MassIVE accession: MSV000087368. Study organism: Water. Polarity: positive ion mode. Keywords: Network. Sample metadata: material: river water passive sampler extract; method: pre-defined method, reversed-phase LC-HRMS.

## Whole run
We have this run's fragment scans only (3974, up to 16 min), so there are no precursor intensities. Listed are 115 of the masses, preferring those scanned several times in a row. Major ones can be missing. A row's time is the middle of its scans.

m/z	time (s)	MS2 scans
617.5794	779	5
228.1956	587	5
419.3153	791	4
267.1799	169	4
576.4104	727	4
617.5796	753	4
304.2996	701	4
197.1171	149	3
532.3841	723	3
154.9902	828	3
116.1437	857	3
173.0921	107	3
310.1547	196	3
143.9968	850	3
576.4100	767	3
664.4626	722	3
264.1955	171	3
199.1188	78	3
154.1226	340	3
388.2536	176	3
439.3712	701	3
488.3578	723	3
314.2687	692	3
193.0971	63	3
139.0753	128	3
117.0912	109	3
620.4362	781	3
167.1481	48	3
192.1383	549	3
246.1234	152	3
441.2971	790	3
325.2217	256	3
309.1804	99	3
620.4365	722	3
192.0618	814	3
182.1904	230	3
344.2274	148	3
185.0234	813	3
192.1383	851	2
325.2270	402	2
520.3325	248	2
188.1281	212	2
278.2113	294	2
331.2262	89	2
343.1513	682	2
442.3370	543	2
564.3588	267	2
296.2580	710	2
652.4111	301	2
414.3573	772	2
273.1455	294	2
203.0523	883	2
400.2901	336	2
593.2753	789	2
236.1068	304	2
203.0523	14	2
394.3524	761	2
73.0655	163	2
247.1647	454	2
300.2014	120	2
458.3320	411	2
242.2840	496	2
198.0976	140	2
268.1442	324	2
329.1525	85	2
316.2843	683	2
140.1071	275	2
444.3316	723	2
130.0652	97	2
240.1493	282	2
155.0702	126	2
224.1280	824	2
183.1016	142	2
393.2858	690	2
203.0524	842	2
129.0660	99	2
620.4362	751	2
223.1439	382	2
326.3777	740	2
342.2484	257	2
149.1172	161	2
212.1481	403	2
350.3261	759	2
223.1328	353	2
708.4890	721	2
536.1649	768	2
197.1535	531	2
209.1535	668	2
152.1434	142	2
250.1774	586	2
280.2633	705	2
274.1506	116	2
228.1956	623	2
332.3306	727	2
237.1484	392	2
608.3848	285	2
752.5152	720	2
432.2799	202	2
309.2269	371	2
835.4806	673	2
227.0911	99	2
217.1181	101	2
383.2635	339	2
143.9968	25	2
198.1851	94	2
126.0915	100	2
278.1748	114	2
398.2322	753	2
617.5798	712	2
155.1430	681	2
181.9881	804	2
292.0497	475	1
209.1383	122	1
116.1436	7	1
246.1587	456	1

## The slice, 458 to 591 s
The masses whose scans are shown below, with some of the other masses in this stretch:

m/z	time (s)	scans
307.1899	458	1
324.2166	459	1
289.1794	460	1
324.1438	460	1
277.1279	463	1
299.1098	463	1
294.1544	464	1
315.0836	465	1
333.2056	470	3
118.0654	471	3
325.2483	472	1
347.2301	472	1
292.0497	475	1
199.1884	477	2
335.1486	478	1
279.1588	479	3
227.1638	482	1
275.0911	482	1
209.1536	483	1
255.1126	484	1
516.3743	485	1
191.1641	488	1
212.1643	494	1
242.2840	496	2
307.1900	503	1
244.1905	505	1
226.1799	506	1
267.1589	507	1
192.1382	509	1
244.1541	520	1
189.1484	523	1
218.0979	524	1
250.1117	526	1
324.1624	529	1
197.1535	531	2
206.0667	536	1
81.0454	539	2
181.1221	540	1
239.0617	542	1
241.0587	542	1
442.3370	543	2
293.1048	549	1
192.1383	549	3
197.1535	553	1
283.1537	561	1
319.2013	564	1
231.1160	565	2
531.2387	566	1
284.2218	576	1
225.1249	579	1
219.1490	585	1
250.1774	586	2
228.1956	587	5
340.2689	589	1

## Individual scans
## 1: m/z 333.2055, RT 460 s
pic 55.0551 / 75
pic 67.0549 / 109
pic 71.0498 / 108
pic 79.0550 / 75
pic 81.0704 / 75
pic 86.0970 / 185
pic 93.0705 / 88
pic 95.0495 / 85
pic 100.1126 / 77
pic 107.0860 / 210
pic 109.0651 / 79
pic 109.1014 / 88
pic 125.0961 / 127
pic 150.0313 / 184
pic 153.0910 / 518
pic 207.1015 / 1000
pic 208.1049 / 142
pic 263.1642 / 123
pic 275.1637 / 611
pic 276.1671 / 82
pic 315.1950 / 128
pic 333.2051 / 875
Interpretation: Neutral losses: H2O to 315.1950. By mass alone: 125.0961 C8H13O+, 109.1014 C8H13+, 109.0651 C7H9O+, 107.0860 C8H11+, 100.1126 C6H14N+, 95.0495 C6H7O+, 93.0705 C7H9+, 86.0970 C5H12N+, 81.0704 C6H9+. Often a marker: 86.0970 (leucine or isoleucine immonium); isomers are possible. Formula: undetermined. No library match.

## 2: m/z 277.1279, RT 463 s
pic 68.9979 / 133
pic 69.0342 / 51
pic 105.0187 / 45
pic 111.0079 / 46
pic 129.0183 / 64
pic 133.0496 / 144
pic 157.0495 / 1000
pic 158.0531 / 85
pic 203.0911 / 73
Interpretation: Neutral formula C12H20O7 ([M+H]+); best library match Triethyl citrate, SMILES CCOC(=O)CC(O)(CC(=O)OCC)C(=O)OCC. No standard was run, so an isomer is possible. Belongs to Carboxylic acids and derivatives.
Peak assignments: 68.9979: C3HO2+; 105.0187: C3H5O4+; 111.0079: C5H3O3+; 129.0183: C5H5O4+; 133.0496: C5H9O4+; 157.0495: C7H9O4+; 203.0911: C9H15O5+ loss of C3H6O2

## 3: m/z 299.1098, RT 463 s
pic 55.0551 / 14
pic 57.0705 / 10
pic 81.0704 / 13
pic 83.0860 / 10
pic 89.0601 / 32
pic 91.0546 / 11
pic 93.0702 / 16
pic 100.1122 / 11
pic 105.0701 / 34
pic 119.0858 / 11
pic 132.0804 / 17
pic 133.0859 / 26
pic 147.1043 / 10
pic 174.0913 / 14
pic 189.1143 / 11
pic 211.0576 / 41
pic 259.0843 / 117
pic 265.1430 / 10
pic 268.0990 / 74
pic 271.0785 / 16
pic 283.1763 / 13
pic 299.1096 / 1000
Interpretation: Appears at about the same time as scan 2, and together they fit one molecule, C12H20O7, as [M+H]+ there and [M+Na]+ here. That would make the ion C12H20NaO7+.

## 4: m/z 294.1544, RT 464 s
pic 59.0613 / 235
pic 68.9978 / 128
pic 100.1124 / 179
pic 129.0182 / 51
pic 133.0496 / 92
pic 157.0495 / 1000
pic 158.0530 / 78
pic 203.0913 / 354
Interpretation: Appears at about the same time as scan 2, and together they fit one molecule, C12H20O7, as [M+H]+ there and [M+NH4]+ here. Tentatively Triethyl citrate, CCOC(=O)CC(O)(CC(=O)OCC)C(=O)OCC (C12H20O7, [M+NH4]+). (p = 0.53).
Possible structures for C12H20O7 [M+NH4]+ (probability): Triethyl citrate, CCOC(=O)CC(O)(CC(=O)OCC)C(=O)OCC, p=53%; not listed, p=47%
Peak assignments: 68.9978: C3HO2+; 129.0182: C5H5O4+; 133.0496: C5H9O4+; 157.0495: C7H9O4+; 203.0913: C9H15O5+ loss of C3H9NO2

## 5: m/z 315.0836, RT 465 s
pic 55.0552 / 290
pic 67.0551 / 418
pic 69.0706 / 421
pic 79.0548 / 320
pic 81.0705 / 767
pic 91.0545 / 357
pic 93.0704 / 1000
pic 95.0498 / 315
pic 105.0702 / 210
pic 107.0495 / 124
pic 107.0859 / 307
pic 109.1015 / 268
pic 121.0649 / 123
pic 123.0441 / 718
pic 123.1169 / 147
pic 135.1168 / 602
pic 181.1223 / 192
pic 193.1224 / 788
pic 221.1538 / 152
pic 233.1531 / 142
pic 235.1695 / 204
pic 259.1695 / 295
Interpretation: Appears at about the same time as scan 2, and the two masses fit one molecule, C12H20O7, as [M+H]+ there and [M+K]+ here. Tentatively Triethyl citrate, CCOC(=O)CC(O)(CC(=O)OCC)C(=O)OCC (C12H20O7, [M+K]+). This ion alone may not settle the call. (p = 0.60).
Peak assignments: 55.0552: C4H7+; 67.0551: C5H7+; 69.0706: C5H9+; 79.0548: C6H7+; 81.0705: C6H9+; 91.0545: C7H7+; 93.0704: C7H9+; 95.0498: C6H7O+; 105.0702: C8H9+; 107.0495: C7H7O+; 107.0859: C8H11+; 109.1015: C8H13+; 121.0649: C8H9O+; 123.0441: C7H7O2+; 123.1169: C9H15+; 135.1168: C10H15+; 181.1223: C11H17O2+

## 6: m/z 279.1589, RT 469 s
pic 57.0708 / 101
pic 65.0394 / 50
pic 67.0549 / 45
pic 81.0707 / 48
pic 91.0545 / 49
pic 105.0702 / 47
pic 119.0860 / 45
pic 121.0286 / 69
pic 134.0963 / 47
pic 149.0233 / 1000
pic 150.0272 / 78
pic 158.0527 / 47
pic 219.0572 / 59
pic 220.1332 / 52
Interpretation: [M+H]+ of C16H22O4; a weak lead is Dibutyl phthalate, CCCCOC(=O)c1ccccc1C(=O)OCCCC or something close to it. (p = 0.63). Likely class: Benzene and substituted derivatives.
Peak assignments: 57.0708: C4H9+; 65.0394: C5H5+; 67.0549: C5H7+; 81.0707: C6H9+; 91.0545: C7H7+; 105.0702: C8H9+; 119.0860: C9H11+; 121.0286: C7H5O2+; 149.0233: C8H5O3+

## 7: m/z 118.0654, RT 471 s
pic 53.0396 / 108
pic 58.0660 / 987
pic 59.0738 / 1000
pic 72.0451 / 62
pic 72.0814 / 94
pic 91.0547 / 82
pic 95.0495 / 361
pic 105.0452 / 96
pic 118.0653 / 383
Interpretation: Ion formula C8H8N+; adduct and structure open.

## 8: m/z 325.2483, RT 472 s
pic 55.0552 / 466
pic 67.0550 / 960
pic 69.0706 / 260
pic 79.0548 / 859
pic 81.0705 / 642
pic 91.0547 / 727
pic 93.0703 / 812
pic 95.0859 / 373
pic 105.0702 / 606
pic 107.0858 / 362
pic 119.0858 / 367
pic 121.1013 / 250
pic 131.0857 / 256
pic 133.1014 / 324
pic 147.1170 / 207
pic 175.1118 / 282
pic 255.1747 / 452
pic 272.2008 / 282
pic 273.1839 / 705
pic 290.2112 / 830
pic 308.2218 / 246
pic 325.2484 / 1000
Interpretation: Best ion formula, uncertain: C18H33N2O3+. (p = 0.59).
Peak assignments: 55.0552: C4H7+; 67.0550: C5H7+; 69.0706: C5H9+; 79.0548: C6H7+; 81.0705: C6H9+; 91.0547: C7H7+; 93.0703: C7H9+; 95.0859: C7H11+; 105.0702: C8H9+; 107.0858: C8H11+; 119.0858: C9H11+; 121.1013: C9H13+; 131.0857: C10H11+; 133.1014: C10H13+; 147.1170: C11H15+; 175.1118: C12H15O+; 272.2008: C18H26NO+ loss of 2 H2O + NH3; 290.2112: C18H28NO2+ loss of H2O + NH3; 308.2218: C18H30NO3+ loss of NH3; 325.2484: C18H33N2O3+ precursor

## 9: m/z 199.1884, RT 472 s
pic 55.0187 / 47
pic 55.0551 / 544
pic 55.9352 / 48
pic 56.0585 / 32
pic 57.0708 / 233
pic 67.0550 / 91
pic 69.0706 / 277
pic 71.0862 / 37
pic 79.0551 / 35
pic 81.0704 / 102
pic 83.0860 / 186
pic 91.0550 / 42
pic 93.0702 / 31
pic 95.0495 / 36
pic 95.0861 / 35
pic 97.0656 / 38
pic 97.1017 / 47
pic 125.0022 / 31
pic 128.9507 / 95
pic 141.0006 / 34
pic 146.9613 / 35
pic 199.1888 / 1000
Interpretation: Ion formula C12H24NO+; adduct and structure open. The selected precursor is its M+1 isotope peak. (p = 0.98)

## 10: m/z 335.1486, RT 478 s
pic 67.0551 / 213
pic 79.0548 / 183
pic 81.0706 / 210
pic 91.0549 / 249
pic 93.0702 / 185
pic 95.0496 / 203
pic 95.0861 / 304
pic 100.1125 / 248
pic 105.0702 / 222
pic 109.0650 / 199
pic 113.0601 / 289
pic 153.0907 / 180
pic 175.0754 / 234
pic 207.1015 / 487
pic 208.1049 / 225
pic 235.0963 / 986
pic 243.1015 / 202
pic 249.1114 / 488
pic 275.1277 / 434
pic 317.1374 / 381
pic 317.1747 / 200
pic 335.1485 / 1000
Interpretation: Ion formula C18H23O6+; adduct and structure open. (p = 0.99).
Peak assignments: 67.0551: C5H7+; 79.0548: C6H7+; 81.0706: C6H9+; 91.0549: C7H7+; 93.0702: C7H9+; 95.0496: C6H7O+; 95.0861: C7H11+; 105.0702: C8H9+; 109.0650: C7H9O+; 113.0601: C6H9O2+; 153.0907: C9H13O2+; 175.0754: C11H11O2+; 207.1015: C12H15O3+; 235.0963: C13H15O4+; 243.1015: C15H15O3+ loss of C3H8O3; 275.1277: C16H19O4+ loss of C2H4O2; 335.1485: C18H23O6+ precursor

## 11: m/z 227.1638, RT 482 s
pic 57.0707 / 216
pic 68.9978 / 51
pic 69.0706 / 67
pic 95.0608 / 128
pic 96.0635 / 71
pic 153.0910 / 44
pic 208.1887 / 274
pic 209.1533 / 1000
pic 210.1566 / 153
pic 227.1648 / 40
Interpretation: Likely formula C13H22O3 ([M+H]+, ion C13H23O3+). (p = 0.97).
Peak assignments: 57.0707: C4H9+; 68.9978: C3HO2+; 69.0706: C5H9+; 153.0910: C9H13O2+ loss of C4H10O; 209.1533: C13H21O2+ loss of H2O; 227.1648: C13H23O3+ precursor

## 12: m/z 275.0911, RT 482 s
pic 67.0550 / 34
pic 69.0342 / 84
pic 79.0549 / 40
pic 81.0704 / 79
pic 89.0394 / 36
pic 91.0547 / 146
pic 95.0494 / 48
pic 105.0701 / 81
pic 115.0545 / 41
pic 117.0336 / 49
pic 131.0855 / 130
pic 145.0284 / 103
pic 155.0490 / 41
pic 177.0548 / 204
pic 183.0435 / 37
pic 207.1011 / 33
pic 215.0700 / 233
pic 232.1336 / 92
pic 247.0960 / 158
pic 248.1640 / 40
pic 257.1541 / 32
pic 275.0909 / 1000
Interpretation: Ion formula C15H15O5+; adduct and structure open. (p = 0.96).
Possible structures for C15H14O5 [M+H]+ (probability): COc1cc(C=CC(=O)OCc2ccco2)ccc1O, p=42%; not listed, p=58%
Peak assignments: 67.0550: C5H7+; 69.0342: C4H5O+; 79.0549: C6H7+; 81.0704: C6H9+; 89.0394: C7H5+; 91.0547: C7H7+; 95.0494: C6H7O+; 105.0701: C8H9+; 115.0545: C9H7+; 117.0336: C8H5O+; 131.0855: C10H11+; 145.0284: C9H5O2+; 155.0490: C11H7O+; 177.0548: C10H9O3+ loss of C5H6O2; 183.0435: C12H7O2+ loss of C3H8O3; 215.0700: C13H11O3+ loss of C2H4O2; 247.0960: C14H15O4+ loss of CO; 275.0909: C15H15O5+ precursor

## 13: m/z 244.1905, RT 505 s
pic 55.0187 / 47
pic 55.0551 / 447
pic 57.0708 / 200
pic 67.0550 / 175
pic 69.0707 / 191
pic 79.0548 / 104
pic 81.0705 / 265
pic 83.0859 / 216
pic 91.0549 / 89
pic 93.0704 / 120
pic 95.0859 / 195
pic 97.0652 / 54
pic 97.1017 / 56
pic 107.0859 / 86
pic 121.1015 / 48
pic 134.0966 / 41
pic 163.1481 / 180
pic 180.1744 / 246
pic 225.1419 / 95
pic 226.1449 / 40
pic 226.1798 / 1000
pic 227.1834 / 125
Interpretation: Likely formula C13H25NO3 ([M+H]+, ion C13H26NO3+). (p = 0.97). Likely class: Fatty Acyls.
Peak assignments: 55.0187: C3H3O+; 55.0551: C4H7+; 57.0708: C4H9+; 67.0550: C5H7+; 69.0707: C5H9+; 79.0548: C6H7+; 81.0705: C6H9+; 83.0859: C6H11+; 91.0549: C7H7+; 93.0704: C7H9+; 95.0859: C7H11+; 97.0652: C6H9O+; 97.1017: C7H13+; 107.0859: C8H11+; 121.1015: C9H13+; 134.0966: C9H12N+; 163.1481: C12H19+; 180.1744: C12H22N+ loss of CH2O2 + H2O; 226.1798: C13H24NO2+ loss of H2O

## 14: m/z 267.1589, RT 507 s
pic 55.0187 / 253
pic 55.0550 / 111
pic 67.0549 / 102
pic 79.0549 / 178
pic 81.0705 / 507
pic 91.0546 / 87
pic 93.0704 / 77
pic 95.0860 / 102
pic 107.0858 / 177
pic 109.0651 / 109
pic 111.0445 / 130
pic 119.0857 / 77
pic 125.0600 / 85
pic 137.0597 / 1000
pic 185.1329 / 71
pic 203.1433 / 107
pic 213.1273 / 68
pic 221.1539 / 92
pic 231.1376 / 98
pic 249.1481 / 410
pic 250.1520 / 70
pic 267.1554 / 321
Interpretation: Ion formula C15H23O4+; adduct and structure open. (p = 1.00).
Peak assignments: 55.0187: C3H3O+; 55.0550: C4H7+; 67.0549: C5H7+; 79.0549: C6H7+; 81.0705: C6H9+; 91.0546: C7H7+; 93.0704: C7H9+; 95.0860: C7H11+; 107.0858: C8H11+; 109.0651: C7H9O+; 111.0445: C6H7O2+; 119.0857: C9H11+; 125.0600: C7H9O2+; 137.0597: C8H9O2+; 185.1329: C14H17+; 203.1433: C14H19O+ loss of CH2O2 + H2O; 213.1273: C15H17O+ loss of 3 H2O; 221.1539: C14H21O2+ loss of CH2O2; 231.1376: C15H19O2+ loss of 2 H2O; 249.1481: C15H21O3+ loss of H2O

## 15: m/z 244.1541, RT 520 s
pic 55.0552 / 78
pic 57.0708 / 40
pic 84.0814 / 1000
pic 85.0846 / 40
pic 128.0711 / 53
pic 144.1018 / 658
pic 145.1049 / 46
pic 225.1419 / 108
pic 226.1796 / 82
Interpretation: Ion formula C12H22NO4+; adduct and structure open. (p = 1.00).
Peak assignments: 55.0552: C4H7+; 57.0708: C4H9+; 84.0814: C5H10N+; 128.0711: C6H10NO2+; 144.1018: C7H14NO2+

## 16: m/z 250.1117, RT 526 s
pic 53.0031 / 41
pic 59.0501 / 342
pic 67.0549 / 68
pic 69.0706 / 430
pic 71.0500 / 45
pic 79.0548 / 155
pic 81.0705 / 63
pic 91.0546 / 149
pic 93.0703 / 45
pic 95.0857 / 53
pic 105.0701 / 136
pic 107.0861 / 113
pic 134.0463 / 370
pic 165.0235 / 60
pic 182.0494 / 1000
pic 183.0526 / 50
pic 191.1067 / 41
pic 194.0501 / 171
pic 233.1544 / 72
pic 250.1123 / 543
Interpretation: Likely formula C11H15N5S ([M+H]+, ion C11H16N5S+). (p = 0.94).
Possible structures for C11H15N5S [M+H]+ (probability): N-(3-methylbut-2-enyl)-2-methylsulfanyl-7H-purin-6-amine, CSc1nc(NCC=C(C)C)c2[nH]cnc2n1, p=52%; not listed, p=48%
Peak assignments: 67.0549: C5H7+; 69.0706: C5H9+; 79.0548: C6H7+; 81.0705: C6H9+; 91.0546: C7H7+; 93.0703: C7H9+; 95.0857: C7H11+; 105.0701: C8H9+; 107.0861: C8H11+; 134.0463: C5H4N5+; 165.0235: C6H5N4S+ loss of C5H11N; 182.0494: C6H8N5S+ loss of C5H8; 194.0501: C7H8N5S+ loss of C4H8; 250.1123: C11H16N5S+ precursor

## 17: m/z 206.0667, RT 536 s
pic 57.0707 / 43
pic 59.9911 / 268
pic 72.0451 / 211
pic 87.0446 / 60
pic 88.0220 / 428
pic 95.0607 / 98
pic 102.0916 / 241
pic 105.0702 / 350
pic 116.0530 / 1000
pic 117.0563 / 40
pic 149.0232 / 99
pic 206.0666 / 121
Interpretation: Likely formula C8H15NOS2 ([M+H]+, ion C8H16NOS2+). (p = 0.90).
Possible structures for C8H15NOS2 [M+H]+ (probability): oxiran-2-ylmethyl N,N-diethylcarbamodithioate, CCN(CC)C(=S)SCC1CO1, p=17%; 2-oxopropyl N,N-diethylcarbamodithioate, CCN(CC)C(=S)SCC(C)=O, p=9%; not listed, p=74%
Peak assignments: 57.0707: C4H9+; 59.9911: CH2NS+; 72.0451: C3H6NO+; 88.0220: C3H6NS+; 102.0916: C5H12NO+; 105.0702: C8H9+; 116.0530: C5H10NS+ loss of C3H6OS; 206.0666: C8H16NOS2+ precursor

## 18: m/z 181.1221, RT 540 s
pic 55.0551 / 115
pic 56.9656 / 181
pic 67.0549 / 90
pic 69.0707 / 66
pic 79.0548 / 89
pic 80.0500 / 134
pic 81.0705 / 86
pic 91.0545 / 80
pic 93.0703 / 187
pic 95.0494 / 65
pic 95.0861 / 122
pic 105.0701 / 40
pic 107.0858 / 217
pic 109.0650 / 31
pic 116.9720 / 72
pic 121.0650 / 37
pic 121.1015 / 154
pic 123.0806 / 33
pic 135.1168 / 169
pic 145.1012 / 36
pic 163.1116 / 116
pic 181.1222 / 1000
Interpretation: Likely formula C11H16O2 ([M+H]+, ion C11H17O2+). (p = 0.99).
Peak assignments: 55.0551: C4H7+; 67.0549: C5H7+; 69.0707: C5H9+; 79.0548: C6H7+; 81.0705: C6H9+; 91.0545: C7H7+ loss of C4H10O2; 93.0703: C7H9+ loss of C4H8O2; 95.0494: C6H7O+ loss of C5H10O; 95.0861: C7H11+ loss of C4H6O2; 105.0701: C8H9+ loss of C3H8O2; 107.0858: C8H11+ loss of C3H6O2; 109.0650: C7H9O+ loss of C4H8O; 121.0650: C8H9O+ loss of C3H8O; 121.1015: C9H13+ loss of C2H4O2; 123.0806: C8H11O+ loss of C3H6O; 135.1168: C10H15+ loss of CH2O2; 145.1012: C11H13+ loss of 2 H2O; 163.1116: C11H15O+ loss of H2O; 181.1222: C11H17O2+ precursor

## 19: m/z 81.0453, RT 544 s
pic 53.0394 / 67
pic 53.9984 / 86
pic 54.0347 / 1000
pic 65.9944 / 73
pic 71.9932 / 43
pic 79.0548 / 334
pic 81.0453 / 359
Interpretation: Neutral losses: HCN to 54.0347. Formula: undetermined. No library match.

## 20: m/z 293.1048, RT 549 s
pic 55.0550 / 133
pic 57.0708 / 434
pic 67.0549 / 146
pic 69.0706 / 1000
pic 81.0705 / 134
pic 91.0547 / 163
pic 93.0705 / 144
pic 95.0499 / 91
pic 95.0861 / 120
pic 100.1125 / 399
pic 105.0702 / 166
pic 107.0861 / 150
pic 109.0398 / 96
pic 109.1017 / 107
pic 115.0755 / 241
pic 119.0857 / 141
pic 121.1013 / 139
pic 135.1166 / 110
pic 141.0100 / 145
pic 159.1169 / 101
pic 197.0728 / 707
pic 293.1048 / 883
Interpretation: [M+H]+ of C15H17ClN2O2: Climbazole, CC(C)(C)C(=O)C(Oc1ccc(Cl)cc1)n1ccnc1, or an isomer much like it. (p = 0.98).
Possible structures for C15H17ClN2O2 [M+H]+ (probability): Climbazole, CC(C)(C)C(=O)C(Oc1ccc(Cl)cc1)n1ccnc1, p=31%; not listed, p=69%
Peak assignments: 55.0550: C4H7+; 57.0708: C4H9+; 67.0549: C5H7+; 69.0706: C5H9+; 81.0705: C6H9+; 91.0547: C7H7+; 93.0705: C7H9+; 95.0499: C6H7O+; 95.0861: C7H11+; 100.1125: C6H14N+; 105.0702: C8H9+; 107.0861: C8H11+; 109.0398: C5H5N2O+; 109.1017: C8H13+; 115.0755: C6H11O2+; 119.0857: C9H11+; 121.1013: C9H13+; 135.1166: C10H15+; 141.0100: C7H6ClO+; 159.1169: C12H15+; 197.0728: C11H14ClO+ loss of C4H4N2O; 293.1048: C15H18ClN2O2+ precursor

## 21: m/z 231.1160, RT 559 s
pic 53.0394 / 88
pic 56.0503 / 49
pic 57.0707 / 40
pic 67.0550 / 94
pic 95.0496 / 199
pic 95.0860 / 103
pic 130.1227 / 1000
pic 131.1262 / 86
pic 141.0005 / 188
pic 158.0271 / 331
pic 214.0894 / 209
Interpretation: Likely formula C10H18N2O2S ([M+H]+, ion C10H19N2O2S+). (p = 0.78).
Peak assignments: 53.0394: C4H5+; 56.0503: C3H6N+; 57.0707: C4H9+; 67.0550: C5H7+; 95.0496: C6H7O+; 95.0860: C7H11+; 130.1227: C7H16NO+; 158.0271: C6H8NO2S+ loss of C4H11N; 214.0894: C10H16NO2S+ loss of NH3

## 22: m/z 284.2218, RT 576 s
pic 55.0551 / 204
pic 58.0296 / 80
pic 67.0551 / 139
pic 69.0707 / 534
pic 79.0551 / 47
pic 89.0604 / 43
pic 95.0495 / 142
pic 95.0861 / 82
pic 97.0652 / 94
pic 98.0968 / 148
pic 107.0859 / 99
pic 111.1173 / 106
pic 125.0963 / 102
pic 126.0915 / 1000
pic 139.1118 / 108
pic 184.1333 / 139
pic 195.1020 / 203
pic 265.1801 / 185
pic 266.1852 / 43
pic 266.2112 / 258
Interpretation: Ion formula C16H30NO3+; adduct and structure open. (p = 0.99).
Peak assignments: 55.0551: C4H7+; 58.0296: C2H4NO+; 67.0551: C5H7+; 69.0707: C5H9+; 79.0551: C6H7+; 95.0495: C6H7O+; 95.0861: C7H11+; 97.0652: C6H9O+; 98.0968: C6H12N+; 107.0859: C8H11+; 111.1173: C8H15+; 125.0963: C8H13O+; 126.0915: C7H12NO+; 139.1118: C9H15O+; 184.1333: C10H18NO2+; 266.2112: C16H28NO2+ loss of H2O

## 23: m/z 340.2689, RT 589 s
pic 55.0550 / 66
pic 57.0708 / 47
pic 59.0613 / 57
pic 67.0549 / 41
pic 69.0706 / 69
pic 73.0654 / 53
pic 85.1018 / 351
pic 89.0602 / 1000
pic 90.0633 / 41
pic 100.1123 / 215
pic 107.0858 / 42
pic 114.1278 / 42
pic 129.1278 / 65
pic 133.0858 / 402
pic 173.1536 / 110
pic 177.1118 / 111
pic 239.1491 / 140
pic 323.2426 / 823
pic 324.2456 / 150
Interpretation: Ion formula C16H38NO6+; adduct and structure open. (p = 1.00). Likely class: Organooxygen compounds.
Peak assignments: 55.0550: C4H7+; 57.0708: C4H9+; 67.0549: C5H7+; 69.0706: C5H9+; 73.0654: C4H9O+; 85.1018: C6H13+; 89.0602: C4H9O2+; 107.0858: C8H11+; 129.1278: C8H17O+; 133.0858: C6H13O3+; 173.1536: C10H21O2+; 177.1118: C8H17O4+; 239.1491: C10H23O6+; 323.2426: C16H35O6+ loss of NH3

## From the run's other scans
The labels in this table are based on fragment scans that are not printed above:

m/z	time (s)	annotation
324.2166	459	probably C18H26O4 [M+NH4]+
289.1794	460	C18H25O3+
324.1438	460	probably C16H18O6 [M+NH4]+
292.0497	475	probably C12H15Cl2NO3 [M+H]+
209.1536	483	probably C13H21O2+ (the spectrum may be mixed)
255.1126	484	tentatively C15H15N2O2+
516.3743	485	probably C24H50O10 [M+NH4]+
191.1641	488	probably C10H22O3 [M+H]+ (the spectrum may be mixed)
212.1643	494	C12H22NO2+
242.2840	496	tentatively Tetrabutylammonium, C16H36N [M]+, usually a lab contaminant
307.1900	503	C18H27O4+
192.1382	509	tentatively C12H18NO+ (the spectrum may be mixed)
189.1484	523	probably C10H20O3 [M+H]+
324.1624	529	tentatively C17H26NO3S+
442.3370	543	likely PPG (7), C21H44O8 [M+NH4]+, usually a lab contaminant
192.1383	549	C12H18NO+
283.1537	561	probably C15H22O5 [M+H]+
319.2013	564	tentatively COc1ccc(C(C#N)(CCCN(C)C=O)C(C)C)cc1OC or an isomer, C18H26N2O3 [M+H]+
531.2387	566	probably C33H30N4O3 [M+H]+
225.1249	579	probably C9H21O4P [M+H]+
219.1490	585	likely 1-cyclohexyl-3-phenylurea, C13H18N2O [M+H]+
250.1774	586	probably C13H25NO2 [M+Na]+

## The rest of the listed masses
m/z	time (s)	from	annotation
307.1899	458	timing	probably [M+H]+ of the molecule that gives 324.2166 (C18H26O4)
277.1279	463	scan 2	putatively Triethyl citrate, C12H20O7 [M+H]+, usually a lab contaminant
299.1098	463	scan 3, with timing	probably [M+Na]+ of the molecule that gives 277.1279 (putatively Triethyl citrate), usually a lab contaminant
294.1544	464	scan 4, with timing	probably [M+NH4]+ of the molecule that gives 277.1279 (putatively Triethyl citrate), usually a lab contaminant
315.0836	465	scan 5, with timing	probably [M+K]+ of the molecule that gives 277.1279 (putatively Triethyl citrate), usually a lab contaminant
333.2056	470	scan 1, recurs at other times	unlabelled (perhaps background, or a peak's tail)
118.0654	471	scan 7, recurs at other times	probably C8H8N+ (perhaps background, or a peak's tail)
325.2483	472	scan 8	tentatively C18H33N2O3+
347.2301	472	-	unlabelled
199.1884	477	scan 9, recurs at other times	perhaps an isotope peak of C12H24NO+ (perhaps background, or a peak's tail)
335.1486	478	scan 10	C18H23O6+
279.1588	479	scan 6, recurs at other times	tentatively Dibutyl phthalate or an isomer, C16H22O4 [M+H]+, usually a lab contaminant (perhaps background, or a peak's tail)
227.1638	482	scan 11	probably C13H22O3 [M+H]+
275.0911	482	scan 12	C15H15O5+
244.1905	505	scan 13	probably C13H25NO3 [M+H]+
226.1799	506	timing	probably [M+H-H2O]+ of the molecule that gives 244.1905 (C13H25NO3)
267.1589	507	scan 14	C15H23O4+
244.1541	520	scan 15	C12H22NO4+
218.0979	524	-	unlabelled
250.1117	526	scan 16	probably C11H15N5S [M+H]+
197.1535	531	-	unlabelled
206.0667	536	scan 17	probably C8H15NOS2 [M+H]+
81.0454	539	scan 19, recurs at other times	unlabelled (perhaps background, or a peak's tail)
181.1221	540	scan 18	probably C11H16O2 [M+H]+
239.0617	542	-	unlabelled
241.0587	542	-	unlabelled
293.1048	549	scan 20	Climbazole or an isomer, C15H17ClN2O2 [M+H]+
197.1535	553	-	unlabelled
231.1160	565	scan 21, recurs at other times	probably C10H18N2O2S [M+H]+ (perhaps background, or a peak's tail)
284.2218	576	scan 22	C16H30NO3+
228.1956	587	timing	probably [M+H]+ of the molecule that gives 250.1774 (C13H25NO2)
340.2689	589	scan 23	C16H38NO6+

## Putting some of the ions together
- At 459 s, 2 masses probably come from one molecule, C18H26O4: 324.2166 [M+NH4]+ and 307.1899 [M+H]+.
- At 463 s, 4 masses probably come from one molecule, putatively Triethyl citrate (C12H20O7), usually a lab contaminant: 277.1279 [M+H]+, 299.1098 [M+Na]+, 294.1544 [M+NH4]+ and 315.0836 [M+K]+.
- At 505 s, 2 masses probably come from one molecule, C13H25NO3: 244.1905 [M+H]+ and 226.1799 [M+H-H2O]+.
- At 586 s, 2 masses probably come from one molecule, C13H25NO2: 250.1774 [M+Na]+ and 228.1956 [M+H]+.